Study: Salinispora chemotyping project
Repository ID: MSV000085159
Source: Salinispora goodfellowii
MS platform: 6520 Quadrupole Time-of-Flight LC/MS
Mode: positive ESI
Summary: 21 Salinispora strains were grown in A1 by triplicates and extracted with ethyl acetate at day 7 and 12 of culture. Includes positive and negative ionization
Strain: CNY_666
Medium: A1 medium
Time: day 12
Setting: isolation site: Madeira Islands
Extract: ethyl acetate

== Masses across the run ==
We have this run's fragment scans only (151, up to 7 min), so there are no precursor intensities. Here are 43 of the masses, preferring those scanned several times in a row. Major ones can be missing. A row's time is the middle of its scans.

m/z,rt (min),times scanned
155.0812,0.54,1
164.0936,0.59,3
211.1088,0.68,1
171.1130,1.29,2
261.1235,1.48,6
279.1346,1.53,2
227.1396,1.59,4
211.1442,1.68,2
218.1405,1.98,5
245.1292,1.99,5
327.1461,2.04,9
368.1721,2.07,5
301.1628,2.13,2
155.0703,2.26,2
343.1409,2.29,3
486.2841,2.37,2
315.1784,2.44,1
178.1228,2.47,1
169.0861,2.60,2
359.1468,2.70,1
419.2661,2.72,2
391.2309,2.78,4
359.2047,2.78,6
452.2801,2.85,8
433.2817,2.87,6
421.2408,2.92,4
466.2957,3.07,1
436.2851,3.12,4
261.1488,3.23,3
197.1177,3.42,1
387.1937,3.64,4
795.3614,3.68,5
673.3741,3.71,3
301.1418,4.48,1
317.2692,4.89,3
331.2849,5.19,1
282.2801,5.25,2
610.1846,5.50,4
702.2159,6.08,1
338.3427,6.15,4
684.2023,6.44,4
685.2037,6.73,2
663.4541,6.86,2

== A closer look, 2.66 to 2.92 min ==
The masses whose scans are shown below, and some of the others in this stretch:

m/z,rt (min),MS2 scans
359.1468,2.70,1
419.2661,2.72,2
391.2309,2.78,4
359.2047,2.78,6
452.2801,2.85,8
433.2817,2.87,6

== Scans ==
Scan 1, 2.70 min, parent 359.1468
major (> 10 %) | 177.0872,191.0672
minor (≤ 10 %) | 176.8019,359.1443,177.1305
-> Composition C18H24NaO6+; not identified further.
Assigned peaks: m/z 177.0872 C9H14NaO2+ | m/z 191.0672 C9H12NaO3+ | m/z 359.1443 precursor

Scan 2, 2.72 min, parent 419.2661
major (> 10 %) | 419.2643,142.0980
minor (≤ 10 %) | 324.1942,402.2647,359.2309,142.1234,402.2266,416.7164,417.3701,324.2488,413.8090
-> Likely formula C22H34N4O4 ([M+H]+, ion C22H35N4O4+). A better scan would help confirm this.
Assigned peaks: m/z 142.0980 C6H12N3O+ | m/z 142.1234 C8H16NO+ | m/z 324.1942 C21H26NO2+ | m/z 359.2309 C21H31N2O3+ (loss of CH4N2O) | m/z 402.2647 C22H34N4O3+• | m/z 419.2643 precursor

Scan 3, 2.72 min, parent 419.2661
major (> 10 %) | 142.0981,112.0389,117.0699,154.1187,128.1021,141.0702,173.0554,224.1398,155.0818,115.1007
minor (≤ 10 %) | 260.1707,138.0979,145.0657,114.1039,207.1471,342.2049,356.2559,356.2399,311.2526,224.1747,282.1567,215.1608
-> Likely formula C22H34N4O4 ([M+H]+, ion C22H35N4O4+). A better scan would help confirm this.
Assigned peaks: m/z 112.0389 C5H6NO2+ | m/z 117.0699 C9H9+ | m/z 141.0702 C11H9+ | m/z 142.0981 C6H12N3O+ | m/z 145.0657 C10H9O+ | m/z 155.0818 C7H11N2O2+ | m/z 173.0554 C6H9N2O4+ | m/z 224.1398 C11H18N3O2+

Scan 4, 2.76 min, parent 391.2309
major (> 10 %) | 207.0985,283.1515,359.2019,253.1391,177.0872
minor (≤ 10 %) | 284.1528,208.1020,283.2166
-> Putatively Hexa(methoxymethyl)melamine (C15H30N6O6, [M+H]+): COCN(COC)c1nc(N(COC)COC)nc(N(COC)COC)n1.
Assigned peaks: m/z 253.1391 C9H21N2O6+ | m/z 283.1515 C13H21N3O4+• | m/z 359.2019 C14H27N6O5+ (loss of CH4O)

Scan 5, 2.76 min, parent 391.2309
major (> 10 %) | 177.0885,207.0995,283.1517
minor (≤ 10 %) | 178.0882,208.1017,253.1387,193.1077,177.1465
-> [M+H]+ of C15H30N6O6: Hexa(methoxymethyl)melamine, COCN(COC)c1nc(N(COC)COC)nc(N(COC)COC)n1.
Structure candidates for C15H30N6O6 [M+H]+, most likely first: Hexa(methoxymethyl)melamine, COCN(COC)c1nc(N(COC)COC)nc(N(COC)COC)n1: 92% | something else: 8%
Assigned peaks: m/z 177.0885 C7H9N6+ | m/z 207.0995 C8H11N6O+ | m/z 283.1517 C13H21N3O4+•

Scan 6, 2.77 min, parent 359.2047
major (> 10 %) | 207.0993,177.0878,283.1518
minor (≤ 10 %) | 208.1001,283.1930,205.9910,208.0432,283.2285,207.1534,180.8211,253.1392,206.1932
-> Composition C14H27N6O5+; not identified further.
Assigned peaks: m/z 207.0993 C10H13N3O2+• | m/z 283.1518 C11H19N6O3+ (loss of C3H8O2)

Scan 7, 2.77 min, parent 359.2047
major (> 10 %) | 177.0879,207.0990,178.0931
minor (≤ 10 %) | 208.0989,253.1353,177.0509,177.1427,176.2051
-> Composition C14H27N6O5+; not identified further.
Assigned peaks: m/z 207.0990 C10H13N3O2+•

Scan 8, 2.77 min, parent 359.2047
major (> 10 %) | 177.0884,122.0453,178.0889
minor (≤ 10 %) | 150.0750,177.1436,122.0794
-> Composition C14H27N6O5+; not identified further. A better scan would help confirm this.
Assigned peaks: m/z 150.0750 C5H12NO4+ | m/z 177.0884 C7H9N6+

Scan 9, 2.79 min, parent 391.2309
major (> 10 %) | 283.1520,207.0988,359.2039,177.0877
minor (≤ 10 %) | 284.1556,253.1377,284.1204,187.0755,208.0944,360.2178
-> Hexa(methoxymethyl)melamine, C15H30N6O6, [M+H]+, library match (level 2). SMILES COCN(COC)c1nc(N(COC)COC)nc(N(COC)COC)n1.
Assigned peaks: m/z 207.0988 C8H11N6O+ | m/z 283.1520 C13H21N3O4+• | m/z 359.2039 C14H27N6O5+ (loss of CH4O)

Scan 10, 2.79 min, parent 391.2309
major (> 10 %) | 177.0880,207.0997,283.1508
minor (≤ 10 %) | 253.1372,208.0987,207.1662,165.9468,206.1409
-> [M+H]+ of C15H30N6O6: Hexa(methoxymethyl)melamine, COCN(COC)c1nc(N(COC)COC)nc(N(COC)COC)n1.
Structure candidates for C15H30N6O6 [M+H]+, most likely first: Hexa(methoxymethyl)melamine, COCN(COC)c1nc(N(COC)COC)nc(N(COC)COC)n1: 92% | something else: 8%
Assigned peaks: m/z 283.1508 C13H21N3O4+•

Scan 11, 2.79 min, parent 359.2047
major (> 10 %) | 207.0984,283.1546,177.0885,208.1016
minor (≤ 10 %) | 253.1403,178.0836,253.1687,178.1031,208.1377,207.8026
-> Composition C14H27N6O5+; not identified further.
Assigned peaks: m/z 177.0885 C7H9N6+ | m/z 207.0984 C7H15N2O5+ | m/z 253.1403 C10H17N6O2+

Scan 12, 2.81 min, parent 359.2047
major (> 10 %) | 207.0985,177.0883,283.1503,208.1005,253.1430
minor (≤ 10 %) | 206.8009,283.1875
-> Composition C14H27N6O5+; not identified further. Class: Organonitrogen compounds.
Assigned peaks: m/z 177.0883 C7H9N6+ | m/z 207.0985 C7H15N2O5+ | m/z 253.1430 C12H19N3O3+• | m/z 283.1503 C11H19N6O3+ (loss of C3H8O2)

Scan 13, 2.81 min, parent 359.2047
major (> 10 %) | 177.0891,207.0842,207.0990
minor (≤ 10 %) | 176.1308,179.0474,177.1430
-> Composition C14H27N6O5+; not identified further. Class: Organonitrogen compounds. A better scan would help confirm this.
Assigned peaks: m/z 207.0990 C10H13N3O2+•

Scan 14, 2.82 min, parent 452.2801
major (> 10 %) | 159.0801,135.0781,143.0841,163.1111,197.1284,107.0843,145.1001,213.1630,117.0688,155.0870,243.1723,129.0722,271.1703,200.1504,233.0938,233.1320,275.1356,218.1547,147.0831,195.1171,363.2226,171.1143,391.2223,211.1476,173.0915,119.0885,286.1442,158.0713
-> Ranked ion formulas (unconfirmed): C20H42N3O6S+ 0.09.

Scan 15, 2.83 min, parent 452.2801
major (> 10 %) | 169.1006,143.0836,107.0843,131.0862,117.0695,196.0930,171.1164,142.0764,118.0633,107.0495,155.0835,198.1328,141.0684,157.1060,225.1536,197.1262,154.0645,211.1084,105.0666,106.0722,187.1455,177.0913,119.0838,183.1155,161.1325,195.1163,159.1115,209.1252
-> Tentative composition C28H38NO4+.

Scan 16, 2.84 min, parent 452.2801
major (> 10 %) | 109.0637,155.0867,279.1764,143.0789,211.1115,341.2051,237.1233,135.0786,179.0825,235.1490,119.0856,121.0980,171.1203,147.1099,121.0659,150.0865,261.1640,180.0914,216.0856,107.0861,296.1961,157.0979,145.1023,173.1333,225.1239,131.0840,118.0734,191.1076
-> By mass alone: 173.1333 C13H17+, 119.0856 C9H11+, 107.0861 C8H11+.

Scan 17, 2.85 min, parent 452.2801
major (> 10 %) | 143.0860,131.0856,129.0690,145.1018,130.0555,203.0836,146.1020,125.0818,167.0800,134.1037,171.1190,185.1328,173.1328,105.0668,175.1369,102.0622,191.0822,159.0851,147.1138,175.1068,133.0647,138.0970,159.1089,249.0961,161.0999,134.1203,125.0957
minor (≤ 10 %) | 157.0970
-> Tentative composition C28H38NO4+.

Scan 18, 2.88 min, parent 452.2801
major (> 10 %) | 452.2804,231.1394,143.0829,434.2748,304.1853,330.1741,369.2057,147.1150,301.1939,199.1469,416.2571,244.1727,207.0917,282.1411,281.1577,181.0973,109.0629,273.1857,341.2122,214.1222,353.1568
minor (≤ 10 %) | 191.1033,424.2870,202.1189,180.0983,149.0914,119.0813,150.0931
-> Losses from the precursor: 2 H2O to 416.2571. By mass alone: 149.0914 C5H13N2O3+.

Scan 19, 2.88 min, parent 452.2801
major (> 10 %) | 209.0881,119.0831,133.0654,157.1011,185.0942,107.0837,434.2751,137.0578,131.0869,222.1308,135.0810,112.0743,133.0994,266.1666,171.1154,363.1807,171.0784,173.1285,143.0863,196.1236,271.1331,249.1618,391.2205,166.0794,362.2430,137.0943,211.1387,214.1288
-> By mass alone: 157.1011 C12H13+, 143.0863 C11H11+, 135.0810 C9H11O+.

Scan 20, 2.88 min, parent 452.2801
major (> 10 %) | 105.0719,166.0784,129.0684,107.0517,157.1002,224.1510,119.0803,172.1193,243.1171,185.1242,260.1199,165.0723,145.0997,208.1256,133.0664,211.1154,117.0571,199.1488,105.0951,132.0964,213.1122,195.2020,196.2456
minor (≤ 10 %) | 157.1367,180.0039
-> By mass alone: 119.0803 C4H11N2O2+. Ranked ion formulas (unconfirmed): C20H42N3O6S+ 0.08.

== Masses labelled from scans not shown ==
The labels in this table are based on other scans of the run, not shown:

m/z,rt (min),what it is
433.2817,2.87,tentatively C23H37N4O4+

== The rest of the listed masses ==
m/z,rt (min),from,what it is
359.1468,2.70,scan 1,C18H24NaO6+
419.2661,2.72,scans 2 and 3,probably C22H34N4O4 [M+H]+
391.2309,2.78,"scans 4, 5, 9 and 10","putatively Hexa(methoxymethyl)melamine, C15H30N6O6 [M+H]+, usually a lab contaminant"
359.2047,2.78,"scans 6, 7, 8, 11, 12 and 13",C14H27N6O5+
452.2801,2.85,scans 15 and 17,tentatively C28H38NO4+